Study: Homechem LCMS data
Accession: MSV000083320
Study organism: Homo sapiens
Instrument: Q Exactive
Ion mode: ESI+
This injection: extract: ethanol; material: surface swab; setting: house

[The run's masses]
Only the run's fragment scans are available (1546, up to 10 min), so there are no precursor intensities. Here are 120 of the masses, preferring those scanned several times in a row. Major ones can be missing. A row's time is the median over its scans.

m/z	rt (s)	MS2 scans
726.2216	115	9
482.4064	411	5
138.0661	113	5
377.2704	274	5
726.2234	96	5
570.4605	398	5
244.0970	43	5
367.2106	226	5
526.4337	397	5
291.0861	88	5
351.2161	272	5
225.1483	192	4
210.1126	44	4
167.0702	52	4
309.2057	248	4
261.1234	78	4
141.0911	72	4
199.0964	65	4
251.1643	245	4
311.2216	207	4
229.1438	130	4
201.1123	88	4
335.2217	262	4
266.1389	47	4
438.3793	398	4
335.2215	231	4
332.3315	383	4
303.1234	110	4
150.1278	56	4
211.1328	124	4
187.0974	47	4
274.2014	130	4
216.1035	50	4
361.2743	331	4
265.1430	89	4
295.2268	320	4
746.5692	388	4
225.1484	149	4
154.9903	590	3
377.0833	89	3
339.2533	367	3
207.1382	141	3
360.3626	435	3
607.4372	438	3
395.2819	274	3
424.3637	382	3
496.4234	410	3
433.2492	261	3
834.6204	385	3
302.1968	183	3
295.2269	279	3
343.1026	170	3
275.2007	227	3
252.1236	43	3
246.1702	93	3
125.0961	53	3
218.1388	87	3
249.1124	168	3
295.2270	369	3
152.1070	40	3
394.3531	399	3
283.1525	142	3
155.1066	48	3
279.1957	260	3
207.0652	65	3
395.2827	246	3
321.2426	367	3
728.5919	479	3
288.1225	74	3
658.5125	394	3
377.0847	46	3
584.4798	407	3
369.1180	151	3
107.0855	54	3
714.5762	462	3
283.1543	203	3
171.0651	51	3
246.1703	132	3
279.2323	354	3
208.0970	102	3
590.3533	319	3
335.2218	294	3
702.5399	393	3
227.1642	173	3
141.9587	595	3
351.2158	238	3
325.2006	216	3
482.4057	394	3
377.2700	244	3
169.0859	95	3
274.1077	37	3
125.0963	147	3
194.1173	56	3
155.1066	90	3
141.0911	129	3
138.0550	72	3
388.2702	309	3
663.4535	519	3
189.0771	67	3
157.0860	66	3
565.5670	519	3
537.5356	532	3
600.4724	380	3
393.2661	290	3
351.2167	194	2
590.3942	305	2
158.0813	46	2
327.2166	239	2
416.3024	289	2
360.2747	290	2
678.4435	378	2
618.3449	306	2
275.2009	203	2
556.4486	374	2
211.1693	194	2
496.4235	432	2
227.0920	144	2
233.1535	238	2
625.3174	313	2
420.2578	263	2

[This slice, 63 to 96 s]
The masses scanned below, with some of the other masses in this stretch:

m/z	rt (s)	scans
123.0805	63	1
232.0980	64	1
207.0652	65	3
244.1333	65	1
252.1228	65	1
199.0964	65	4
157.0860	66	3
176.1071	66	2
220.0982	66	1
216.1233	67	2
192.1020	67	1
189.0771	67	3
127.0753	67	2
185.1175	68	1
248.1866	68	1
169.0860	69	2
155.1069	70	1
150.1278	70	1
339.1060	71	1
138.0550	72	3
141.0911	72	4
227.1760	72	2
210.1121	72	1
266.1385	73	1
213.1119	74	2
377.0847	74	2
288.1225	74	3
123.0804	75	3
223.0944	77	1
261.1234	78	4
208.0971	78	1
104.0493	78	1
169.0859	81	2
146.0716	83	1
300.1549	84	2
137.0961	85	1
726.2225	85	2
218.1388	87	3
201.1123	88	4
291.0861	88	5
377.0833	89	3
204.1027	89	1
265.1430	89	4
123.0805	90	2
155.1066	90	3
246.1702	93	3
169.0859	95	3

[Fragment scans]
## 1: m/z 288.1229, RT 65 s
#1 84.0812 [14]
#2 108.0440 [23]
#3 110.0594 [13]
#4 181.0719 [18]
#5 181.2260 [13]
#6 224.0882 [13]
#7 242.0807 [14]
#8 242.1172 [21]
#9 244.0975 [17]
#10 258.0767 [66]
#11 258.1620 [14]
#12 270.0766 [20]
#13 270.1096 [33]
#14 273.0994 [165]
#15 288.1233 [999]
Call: Ion C16H18NO4+, likely [M+H]+ of C16H17NO4; structure open. Estimated probability 0.84.
Assigned peaks: 288.1233 C16H18NO4+ precursor; 273.0994 C15H15NO4+•; 258.0767 C14H12NO4+ (loss of C2H6); 244.0975 C14H14NO3+ (loss of C2H4O); 242.1172 C15H16NO2+ (loss of CH2O2); 242.0807 C14H12NO3+ (loss of C2H6O); 110.0594 C6H8NO+; 108.0440 C6H6NO+; 84.0812 C5H10N+

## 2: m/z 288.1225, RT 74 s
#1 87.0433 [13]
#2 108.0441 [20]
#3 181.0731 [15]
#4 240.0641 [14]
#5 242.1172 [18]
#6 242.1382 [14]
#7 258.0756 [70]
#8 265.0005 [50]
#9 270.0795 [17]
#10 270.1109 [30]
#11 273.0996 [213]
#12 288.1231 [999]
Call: Ion C16H18NO4+, likely [M+H]+ of C16H17NO4; structure open. Estimated probability 0.86.
Assigned peaks: 288.1231 C16H18NO4+ precursor; 273.0996 C15H15NO4+•; 258.0756 C14H12NO4+ (loss of C2H6); 242.1172 C15H16NO2+ (loss of CH2O2); 108.0441 C6H6NO+; 87.0433 C4H7O2+

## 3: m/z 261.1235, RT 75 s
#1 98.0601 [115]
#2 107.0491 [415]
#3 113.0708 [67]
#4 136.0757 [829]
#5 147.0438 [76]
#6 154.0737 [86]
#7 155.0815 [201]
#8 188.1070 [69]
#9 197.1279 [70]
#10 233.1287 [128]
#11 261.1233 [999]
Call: Formula C14H16N2O3, ion [M+H]+. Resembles cyclo(tyrosyl-prolyl) (O=C1C(Cc2ccc(O)cc2)N=C(O)C2CCCN12) but not peak for peak; possibly an isomer. Compound class: Organic acids and derivatives > Carboxylic acids and derivatives.
Assigned peaks: 261.1233 C14H17N2O3+ precursor; 233.1287 C13H17N2O2+ (loss of CO); 188.1070 C12H14NO+ (loss of C2H3NO2); 155.0815 C7H11N2O2+; 154.0737 C7H10N2O2+•; 147.0438 C9H7O2+; 136.0757 C8H10NO+; 113.0708 C5H9N2O+; 107.0491 C7H7O+; 98.0601 C5H8NO+

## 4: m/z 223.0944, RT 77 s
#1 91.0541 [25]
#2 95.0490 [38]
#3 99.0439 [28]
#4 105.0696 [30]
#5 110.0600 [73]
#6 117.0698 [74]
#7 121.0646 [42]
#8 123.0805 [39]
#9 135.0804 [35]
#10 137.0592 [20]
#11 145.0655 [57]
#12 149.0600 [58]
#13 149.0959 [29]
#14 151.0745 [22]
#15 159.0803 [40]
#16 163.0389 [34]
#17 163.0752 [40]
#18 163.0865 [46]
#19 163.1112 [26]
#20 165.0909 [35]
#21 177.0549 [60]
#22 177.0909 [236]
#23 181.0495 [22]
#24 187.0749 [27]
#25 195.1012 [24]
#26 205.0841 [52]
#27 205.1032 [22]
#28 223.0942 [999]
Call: Ion C10H16NaO4+, likely [M+Na]+ of C10H16O4; structure open. This scan alone may not settle the call. Estimated probability 0.87.
Assigned peaks: 223.0942 C10H16NaO4+ precursor; 205.0841 C10H14NaO3+ (loss of H2O); 165.0909 C10H13O2+; 163.0752 C10H11O2+; 151.0745 C9H11O2+; 149.0959 C10H13O+; 149.0600 C9H9O2+; 145.0655 C10H9O+; 137.0592 C8H9O2+; 135.0804 C9H11O+; 123.0805 C8H11O+; 121.0646 C8H9O+; 117.0698 C9H9+; 105.0696 C8H9+; 99.0439 C5H7O2+; 95.0490 C6H7O+; 91.0541 C7H7+

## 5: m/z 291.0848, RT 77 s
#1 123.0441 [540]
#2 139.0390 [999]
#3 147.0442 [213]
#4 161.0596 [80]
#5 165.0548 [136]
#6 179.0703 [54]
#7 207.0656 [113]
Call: [M+H]+ of C15H14O6, probably epicatechin, Oc1cc(O)c2c(c1)OC(c1ccc(O)c(O)c1)C(O)C2. Estimated probability 0.84. Likely class: Flavonoids.
Ranked candidates for C15H14O6 [M+H]+: epicatechin, Oc1cc(O)c2c(c1)OC(c1ccc(O)c(O)c1)C(O)C2 (0.84); not listed (0.16)
Assigned peaks: 207.0656 C11H11O4+ (loss of C4H4O2); 179.0703 C10H11O3+; 165.0548 C9H9O3+; 161.0596 C10H9O2+; 147.0442 C9H7O2+; 139.0390 C7H7O3+; 123.0441 C7H7O2+

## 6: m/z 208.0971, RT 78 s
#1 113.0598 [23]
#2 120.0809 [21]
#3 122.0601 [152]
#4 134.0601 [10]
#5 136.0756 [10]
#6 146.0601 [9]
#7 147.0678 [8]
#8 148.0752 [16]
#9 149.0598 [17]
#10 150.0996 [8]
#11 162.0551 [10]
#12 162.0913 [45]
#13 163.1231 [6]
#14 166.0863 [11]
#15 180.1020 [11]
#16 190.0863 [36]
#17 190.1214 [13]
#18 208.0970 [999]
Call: Ion C11H14NO3+, likely [M+H]+ of C11H13NO3; structure open. Estimated probability 0.74.
Assigned peaks: 208.0970 C11H14NO3+ precursor; 190.0863 C11H12NO2+ (loss of H2O); 180.1020 C10H14NO2+ (loss of CO); 166.0863 C9H12NO2+ (loss of C2H2O); 162.0913 C10H12NO+ (loss of CH2O2); 162.0551 C9H8NO2+ (loss of C2H6O); 149.0598 C9H9O2+ (loss of C2H5NO); 148.0752 C9H10NO+ (loss of C2H4O2); 146.0601 C9H8NO+ (loss of C2H6O2); 136.0756 C8H10NO+ (loss of C3H4O2); 134.0601 C8H8NO+ (loss of C3H6O2); 122.0601 C7H8NO+ (loss of C4H6O2); 120.0809 C8H10N+ (loss of C3H4O3); 113.0598 C6H9O2+ (loss of C5H5NO)

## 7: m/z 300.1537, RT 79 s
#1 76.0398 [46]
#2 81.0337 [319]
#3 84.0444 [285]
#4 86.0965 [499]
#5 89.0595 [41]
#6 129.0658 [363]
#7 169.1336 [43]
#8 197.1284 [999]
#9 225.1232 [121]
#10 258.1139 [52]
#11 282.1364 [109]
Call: Fragments with one fitting formula: 129.0658 C5H9N2O2+, 86.0965 C5H12N+, 84.0444 C4H6NO+, 81.0337 C5H5O+. Possible markers: 86.0965 (leucine or isoleucine immonium), 84.0444 (glutamate or glutamine fragment). Formula: undetermined. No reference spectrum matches.

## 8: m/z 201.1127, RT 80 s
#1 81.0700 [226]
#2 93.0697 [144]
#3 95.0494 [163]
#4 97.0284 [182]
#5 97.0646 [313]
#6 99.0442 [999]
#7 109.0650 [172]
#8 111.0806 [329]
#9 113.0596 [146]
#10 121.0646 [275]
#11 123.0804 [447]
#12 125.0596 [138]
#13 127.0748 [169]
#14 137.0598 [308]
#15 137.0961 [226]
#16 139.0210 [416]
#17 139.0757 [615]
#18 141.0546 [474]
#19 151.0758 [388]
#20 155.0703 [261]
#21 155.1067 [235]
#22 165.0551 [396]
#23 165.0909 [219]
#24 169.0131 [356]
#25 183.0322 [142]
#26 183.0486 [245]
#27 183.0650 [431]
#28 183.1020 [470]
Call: Ion formula C10H17O4+; adduct and structure open. Estimated probability 0.98.
Assigned peaks: 183.1020 C10H15O3+ (loss of H2O); 165.0909 C10H13O2+ (loss of 2 H2O); 155.1067 C9H15O2+ (loss of CH2O2); 155.0703 C8H11O3+ (loss of C2H6O); 151.0758 C9H11O2+; 141.0546 C7H9O3+ (loss of C3H8O); 139.0757 C8H11O2+ (loss of C2H6O2); 137.0961 C9H13O+ (loss of CH2O2 + H2O); 137.0598 C8H9O2+; 127.0748 C7H11O2+ (loss of C3H6O2); 125.0596 C7H9O2+ (loss of C3H8O2); 123.0804 C8H11O+ (loss of C2H6O3); 121.0646 C8H9O+; 113.0596 C6H9O2+ (loss of C4H8O2); 111.0806 C7H11O+ (loss of C3H6O3); 109.0650 C7H9O+ (loss of C3H8O3); 99.0442 C5H7O2+; 97.0646 C6H9O+; 97.0284 C5H5O2+; 95.0494 C6H7O+; 93.0697 C7H9+; 81.0700 C6H9+

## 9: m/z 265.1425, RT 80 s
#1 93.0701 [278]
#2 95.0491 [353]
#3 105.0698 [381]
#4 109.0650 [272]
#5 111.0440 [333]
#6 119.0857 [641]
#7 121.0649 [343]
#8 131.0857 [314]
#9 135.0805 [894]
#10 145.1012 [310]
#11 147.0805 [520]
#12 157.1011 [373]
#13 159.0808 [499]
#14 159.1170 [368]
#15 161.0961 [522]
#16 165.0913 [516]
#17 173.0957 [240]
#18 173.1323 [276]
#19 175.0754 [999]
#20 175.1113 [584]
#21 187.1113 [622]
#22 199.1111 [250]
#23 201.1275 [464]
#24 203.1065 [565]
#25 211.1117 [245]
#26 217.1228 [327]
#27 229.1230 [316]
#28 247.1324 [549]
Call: Ion formula C15H21O4+; adduct and structure open. Estimated probability 1.00.
Assigned peaks: 247.1324 C15H19O3+ (loss of H2O); 229.1230 C15H17O2+ (loss of 2 H2O); 217.1228 C14H17O2+ (loss of CH4O2); 211.1117 C15H15O+ (loss of 3 H2O); 203.1065 C13H15O2+ (loss of C2H6O2); 201.1275 C14H17O+ (loss of CH2O2 + H2O); 199.1111 C14H15O+; 187.1113 C13H15O+ (loss of C2H6O3); 175.1113 C12H15O+ (loss of C3H6O3); 175.0754 C11H11O2+ (loss of C4H10O2); 173.1323 C13H17+ (loss of C2H4O4); 173.0957 C12H13O+ (loss of C3H8O3); 165.0913 C10H13O2+; 161.0961 C11H13O+; 159.1170 C12H15+; 159.0808 C11H11O+; 157.1011 C12H13+; 147.0805 C10H11O+; 145.1012 C11H13+; 135.0805 C9H11O+; 131.0857 C10H11+; 121.0649 C8H9O+; 119.0857 C9H11+; 111.0440 C6H7O2+; 109.0650 C7H9O+; 105.0698 C8H9+; 95.0491 C6H7O+; 93.0701 C7H9+

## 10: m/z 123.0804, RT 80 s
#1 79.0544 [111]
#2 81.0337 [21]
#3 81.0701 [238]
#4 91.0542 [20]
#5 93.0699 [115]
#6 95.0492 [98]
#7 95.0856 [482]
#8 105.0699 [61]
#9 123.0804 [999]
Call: Ion formula C8H11O+; adduct and structure open. Estimated probability 1.00.
Assigned peaks: 123.0804 C8H11O+ precursor; 105.0699 C8H9+ (loss of H2O); 95.0856 C7H11+ (loss of CO); 95.0492 C6H7O+ (loss of C2H4); 93.0699 C7H9+ (loss of CH2O); 91.0542 C7H7+ (loss of CH4O); 81.0701 C6H9+ (loss of C2H2O); 81.0337 C5H5O+ (loss of C3H6); 79.0544 C6H7+ (loss of C2H4O)

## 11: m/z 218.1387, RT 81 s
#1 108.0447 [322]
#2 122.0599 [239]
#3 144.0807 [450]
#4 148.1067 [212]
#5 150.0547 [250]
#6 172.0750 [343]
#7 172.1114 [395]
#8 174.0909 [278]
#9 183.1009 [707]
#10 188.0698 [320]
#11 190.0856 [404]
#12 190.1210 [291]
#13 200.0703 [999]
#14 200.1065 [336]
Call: Ion formula probably C10H20NO4+.

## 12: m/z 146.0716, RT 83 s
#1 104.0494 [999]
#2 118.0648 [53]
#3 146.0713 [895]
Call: Ion C8H8N3+, likely [M+H]+ of C8H7N3; structure open. Estimated probability 0.82.
Assigned peaks: 146.0713 C8H8N3+ precursor; 104.0494 C7H6N+ (loss of CH2N2)

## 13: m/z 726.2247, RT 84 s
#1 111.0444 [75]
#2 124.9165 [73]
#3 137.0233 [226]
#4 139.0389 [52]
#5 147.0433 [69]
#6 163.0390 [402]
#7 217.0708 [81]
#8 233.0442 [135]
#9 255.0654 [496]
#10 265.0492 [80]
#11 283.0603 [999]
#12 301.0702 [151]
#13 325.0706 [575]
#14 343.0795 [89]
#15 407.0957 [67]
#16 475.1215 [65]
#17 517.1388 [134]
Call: Ion formula probably C32H40NO18+. Estimated probability 0.62.
Assigned peaks: 517.1388 C18H29O17+; 475.1215 C23H23O11+; 407.0957 C19H19O10+; 325.0706 C18H13O6+; 301.0702 C16H13O6+; 283.0603 C16H11O5+; 265.0492 C16H9O4+; 255.0654 C15H11O4+; 233.0442 C12H9O5+; 217.0708 C9H13O6+; 163.0390 C9H7O3+; 147.0433 C9H7O2+; 139.0389 C7H7O3+; 137.0233 C7H5O3+; 111.0444 C6H7O2+

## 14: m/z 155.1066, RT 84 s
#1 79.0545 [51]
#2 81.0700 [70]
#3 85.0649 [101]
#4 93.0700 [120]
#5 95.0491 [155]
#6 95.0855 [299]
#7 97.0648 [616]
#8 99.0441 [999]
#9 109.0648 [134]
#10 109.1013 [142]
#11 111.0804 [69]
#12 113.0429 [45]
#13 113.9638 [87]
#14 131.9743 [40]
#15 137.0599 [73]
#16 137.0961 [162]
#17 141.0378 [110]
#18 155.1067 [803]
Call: Ion formula C9H15O2+; adduct and structure open. Estimated probability 1.00.
Assigned peaks: 155.1067 C9H15O2+ precursor; 137.0961 C9H13O+ (loss of H2O); 111.0804 C7H11O+ (loss of C2H4O); 109.1013 C8H13+ (loss of CH2O2); 109.0648 C7H9O+ (loss of C2H6O); 99.0441 C5H7O2+ (loss of C4H8); 97.0648 C6H9O+ (loss of C3H6O); 95.0855 C7H11+ (loss of C2H4O2); 95.0491 C6H7O+ (loss of C3H8O); 93.0700 C7H9+ (loss of C2H6O2); 85.0649 C5H9O+ (loss of C4H6O); 81.0700 C6H9+ (loss of C3H6O2); 79.0545 C6H7+ (loss of C3H8O2)

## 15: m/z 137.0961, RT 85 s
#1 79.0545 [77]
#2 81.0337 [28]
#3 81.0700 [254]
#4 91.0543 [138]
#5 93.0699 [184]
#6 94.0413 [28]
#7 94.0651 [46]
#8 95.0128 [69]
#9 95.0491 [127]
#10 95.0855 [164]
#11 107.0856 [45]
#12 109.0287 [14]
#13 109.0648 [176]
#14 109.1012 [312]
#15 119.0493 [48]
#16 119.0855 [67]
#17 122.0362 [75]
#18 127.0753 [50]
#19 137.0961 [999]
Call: Ion formula C9H13O+; adduct and structure open. Estimated probability 1.00.
Assigned peaks: 137.0961 C9H13O+ precursor; 119.0855 C9H11+ (loss of H2O); 109.1012 C8H13+ (loss of CO); 109.0648 C7H9O+ (loss of C2H4); 107.0856 C8H11+ (loss of CH2O); 95.0855 C7H11+ (loss of C2H2O); 95.0491 C6H7O+ (loss of C3H6); 93.0699 C7H9+ (loss of C2H4O); 91.0543 C7H7+ (loss of C2H6O); 81.0700 C6H9+ (loss of C3H4O); 81.0337 C5H5O+ (loss of C4H8); 79.0545 C6H7+ (loss of C3H6O)

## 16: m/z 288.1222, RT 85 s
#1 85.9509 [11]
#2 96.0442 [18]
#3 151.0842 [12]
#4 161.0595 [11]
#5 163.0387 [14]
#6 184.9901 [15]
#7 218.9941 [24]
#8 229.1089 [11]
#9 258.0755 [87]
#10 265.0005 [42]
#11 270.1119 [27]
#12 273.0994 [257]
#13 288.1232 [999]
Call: Ion C16H18NO4+, likely [M+H]+ of C16H17NO4; structure open. Estimated probability 0.83.
Assigned peaks: 288.1232 C16H18NO4+ precursor; 273.0994 C15H15NO4+•; 270.1119 C16H16NO3+ (loss of H2O); 258.0755 C14H12NO4+ (loss of C2H6); 163.0387 C9H7O3+; 161.0595 C10H9O2+; 96.0442 C5H6NO+

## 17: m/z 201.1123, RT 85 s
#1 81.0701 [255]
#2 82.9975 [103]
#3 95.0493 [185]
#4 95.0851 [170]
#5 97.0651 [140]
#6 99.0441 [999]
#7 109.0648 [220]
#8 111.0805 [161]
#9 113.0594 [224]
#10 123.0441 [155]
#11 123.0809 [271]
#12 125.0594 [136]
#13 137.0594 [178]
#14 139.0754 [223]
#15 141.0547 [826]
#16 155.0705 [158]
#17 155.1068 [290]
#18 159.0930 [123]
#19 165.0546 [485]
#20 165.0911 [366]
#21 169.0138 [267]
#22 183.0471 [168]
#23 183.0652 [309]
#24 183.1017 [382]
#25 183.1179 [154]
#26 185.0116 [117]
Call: Ion C10H17O4+, likely [M+H]+ of C10H16O4; structure open. Estimated probability 0.73.
Assigned peaks: 183.1017 C10H15O3+ (loss of H2O); 165.0911 C10H13O2+ (loss of 2 H2O); 155.1068 C9H15O2+ (loss of CH2O2); 155.0705 C8H11O3+ (loss of C2H6O); 141.0547 C7H9O3+ (loss of C3H8O); 139.0754 C8H11O2+ (loss of C2H6O2); 137.0594 C8H9O2+; 125.0594 C7H9O2+ (loss of C3H8O2); 123.0809 C8H11O+ (loss of C2H6O3); 123.0441 C7H7O2+; 113.0594 C6H9O2+ (loss of C4H8O2); 111.0805 C7H11O+ (loss of C3H6O3); 109.0648 C7H9O+ (loss of C3H8O3); 99.0441 C5H7O2+; 97.0651 C6H9O+; 95.0851 C7H11+; 95.0493 C6H7O+; 81.0701 C6H9+

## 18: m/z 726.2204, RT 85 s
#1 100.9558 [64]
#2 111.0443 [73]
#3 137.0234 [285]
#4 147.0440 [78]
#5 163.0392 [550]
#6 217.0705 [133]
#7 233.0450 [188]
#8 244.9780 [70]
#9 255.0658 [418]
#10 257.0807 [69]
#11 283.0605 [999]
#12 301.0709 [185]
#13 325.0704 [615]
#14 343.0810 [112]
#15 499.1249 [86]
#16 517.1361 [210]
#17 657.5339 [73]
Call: Ion formula probably C32H40NO18+. Estimated probability 0.62.
Assigned peaks: 517.1361 C25H25O12+; 499.1249 C25H23O11+; 343.0810 C18H15O7+; 325.0704 C18H13O6+; 301.0709 C16H13O6+; 283.0605 C16H11O5+; 257.0807 C15H13O4+; 255.0658 C15H11O4+; 233.0450 C12H9O5+; 217.0705 C9H13O6+; 163.0392 C9H7O3+; 147.0440 C9H7O2+; 137.0234 C7H5O3+; 111.0443 C6H7O2+

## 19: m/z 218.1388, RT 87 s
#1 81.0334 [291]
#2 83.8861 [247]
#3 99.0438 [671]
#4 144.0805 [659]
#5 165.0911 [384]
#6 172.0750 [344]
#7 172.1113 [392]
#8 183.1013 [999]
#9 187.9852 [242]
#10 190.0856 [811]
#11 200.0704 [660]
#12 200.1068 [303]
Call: Ion formula C10H20NO4+; adduct and structure open.

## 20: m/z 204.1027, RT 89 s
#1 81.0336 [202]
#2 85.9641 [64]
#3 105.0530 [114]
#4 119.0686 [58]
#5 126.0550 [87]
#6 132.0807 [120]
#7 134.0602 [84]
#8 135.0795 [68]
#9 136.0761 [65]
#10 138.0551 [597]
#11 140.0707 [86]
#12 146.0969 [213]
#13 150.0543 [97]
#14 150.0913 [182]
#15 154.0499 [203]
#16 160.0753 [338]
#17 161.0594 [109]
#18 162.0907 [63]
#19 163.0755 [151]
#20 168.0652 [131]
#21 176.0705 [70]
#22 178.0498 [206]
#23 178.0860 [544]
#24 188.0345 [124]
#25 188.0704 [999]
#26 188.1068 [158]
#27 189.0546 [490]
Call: Fragments with one fitting formula: 150.0913 C9H12NO+, 146.0969 C10H12N+, 138.0551 C7H8NO2+, 136.0761 C8H10NO+, 132.0807 C9H10N+, 126.0550 C6H8NO2+, 81.0336 C5H5O+. Tentative formulas, best first: C12H14NO2+, score 0.33. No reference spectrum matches.

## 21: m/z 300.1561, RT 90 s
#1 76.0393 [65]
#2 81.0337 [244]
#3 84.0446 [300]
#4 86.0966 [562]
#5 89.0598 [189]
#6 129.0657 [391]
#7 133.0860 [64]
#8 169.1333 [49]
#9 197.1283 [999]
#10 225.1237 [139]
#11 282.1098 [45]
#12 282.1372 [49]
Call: Ion C13H22N3O5+, likely [M+H]+ of C13H21N3O5; structure open. Estimated probability 0.79.
Assigned peaks: 225.1237 C11H17N2O3+ (loss of C2H5NO2); 197.1283 C10H17N2O2+; 169.1333 C9H17N2O+; 133.0860 C6H13O3+; 129.0657 C5H9N2O2+; 89.0598 C4H9O2+; 86.0966 C5H12N+; 84.0446 C4H6NO+; 81.0337 C5H5O+; 76.0393 C2H6NO2+

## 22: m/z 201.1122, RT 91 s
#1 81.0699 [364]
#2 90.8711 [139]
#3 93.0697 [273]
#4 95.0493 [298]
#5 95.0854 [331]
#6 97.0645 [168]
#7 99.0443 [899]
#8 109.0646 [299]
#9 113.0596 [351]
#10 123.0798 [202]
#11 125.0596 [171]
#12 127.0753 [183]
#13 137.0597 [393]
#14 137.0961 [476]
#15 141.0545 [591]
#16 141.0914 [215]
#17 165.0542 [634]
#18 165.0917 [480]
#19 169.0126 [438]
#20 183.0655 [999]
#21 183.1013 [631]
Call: Ion C10H17O4+, likely [M+H]+ of C10H16O4; structure open. Estimated probability 0.74.
Assigned peaks: 183.1013 C10H15O3+ (loss of H2O); 165.0917 C10H13O2+ (loss of 2 H2O); 141.0914 C8H13O2+ (loss of C2H4O2); 141.0545 C7H9O3+ (loss of C3H8O); 137.0961 C9H13O+ (loss of CH2O2 + H2O); 137.0597 C8H9O2+; 127.0753 C7H11O2+ (loss of C3H6O2); 125.0596 C7H9O2+ (loss of C3H8O2); 123.0798 C8H11O+ (loss of C2H6O3); 113.0596 C6H9O2+ (loss of C4H8O2); 109.0646 C7H9O+ (loss of C3H8O3); 99.0443 C5H7O2+; 97.0645 C6H9O+; 95.0854 C7H11+; 95.0493 C6H7O+; 93.0697 C7H9+; 81.0699 C6H9+

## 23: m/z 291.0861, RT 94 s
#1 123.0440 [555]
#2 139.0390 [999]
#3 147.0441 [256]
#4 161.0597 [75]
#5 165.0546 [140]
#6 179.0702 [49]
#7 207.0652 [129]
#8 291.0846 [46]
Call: [M+H]+, C15H14O6, Oc1cc(O)c2c(c1)OC(c1ccc(O)c(O)c1)C(O)C2, epicatechin [level 2] Ambiguous: 3`,4,4`,5,7-Pentahydroxyflavan (Oc1cc(O)c2c(c1)OC(c1ccc(O)c(O)c1)CC2O) fits too. Compound class: Phenylpropanoids and polyketides > Flavonoids.
Assigned peaks: 291.0846 C15H15O6+ precursor; 207.0652 C11H11O4+ (loss of C4H4O2); 179.0702 C10H11O3+; 165.0546 C9H9O3+; 161.0597 C10H9O2+; 147.0441 C9H7O2+; 139.0390 C7H7O3+; 123.0440 C7H7O2+

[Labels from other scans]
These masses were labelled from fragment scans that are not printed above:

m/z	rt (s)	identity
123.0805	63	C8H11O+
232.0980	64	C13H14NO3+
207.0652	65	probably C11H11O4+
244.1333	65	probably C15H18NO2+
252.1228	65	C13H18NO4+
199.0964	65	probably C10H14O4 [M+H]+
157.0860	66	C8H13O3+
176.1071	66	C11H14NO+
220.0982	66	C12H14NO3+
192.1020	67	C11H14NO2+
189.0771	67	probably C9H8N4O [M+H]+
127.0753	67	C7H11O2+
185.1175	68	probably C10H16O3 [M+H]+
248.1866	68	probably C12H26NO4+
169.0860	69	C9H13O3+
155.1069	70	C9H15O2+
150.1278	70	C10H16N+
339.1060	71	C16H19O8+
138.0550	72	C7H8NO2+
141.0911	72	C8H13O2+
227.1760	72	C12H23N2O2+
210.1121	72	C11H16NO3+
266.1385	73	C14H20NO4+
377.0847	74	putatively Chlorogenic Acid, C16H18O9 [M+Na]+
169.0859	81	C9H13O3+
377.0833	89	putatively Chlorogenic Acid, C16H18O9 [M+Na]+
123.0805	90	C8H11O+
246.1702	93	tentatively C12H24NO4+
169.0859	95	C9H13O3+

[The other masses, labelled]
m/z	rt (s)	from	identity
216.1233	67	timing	probably [M+NH4]+ of the molecule that gives 199.0964 (C10H14O4)
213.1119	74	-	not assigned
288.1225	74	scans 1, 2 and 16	probably C16H17NO4 [M+H]+
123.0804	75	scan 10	C8H11O+
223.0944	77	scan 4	probably C10H16O4 [M+Na]+
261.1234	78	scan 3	tentatively cyclo(tyrosyl-prolyl) or an isomer, C14H16N2O3 [M+H]+
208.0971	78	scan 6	probably C11H13NO3 [M+H]+
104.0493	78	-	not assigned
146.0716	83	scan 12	probably C8H7N3 [M+H]+
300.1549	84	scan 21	probably C13H21N3O5 [M+H]+
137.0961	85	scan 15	C9H13O+
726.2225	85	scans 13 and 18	tentatively C32H40NO18+
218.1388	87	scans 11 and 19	tentatively C10H20NO4+
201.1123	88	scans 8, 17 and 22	probably C10H16O4 [M+H]+
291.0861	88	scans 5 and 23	likely epicatechin, C15H14O6 [M+H]+
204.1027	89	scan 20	not assigned
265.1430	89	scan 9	C15H21O4+
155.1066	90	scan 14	C9H15O2+

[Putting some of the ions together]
- At 65 s, 2 masses probably come from one molecule, C10H14O4: 199.0964 [M+H]+ and 216.1233 [M+NH4]+.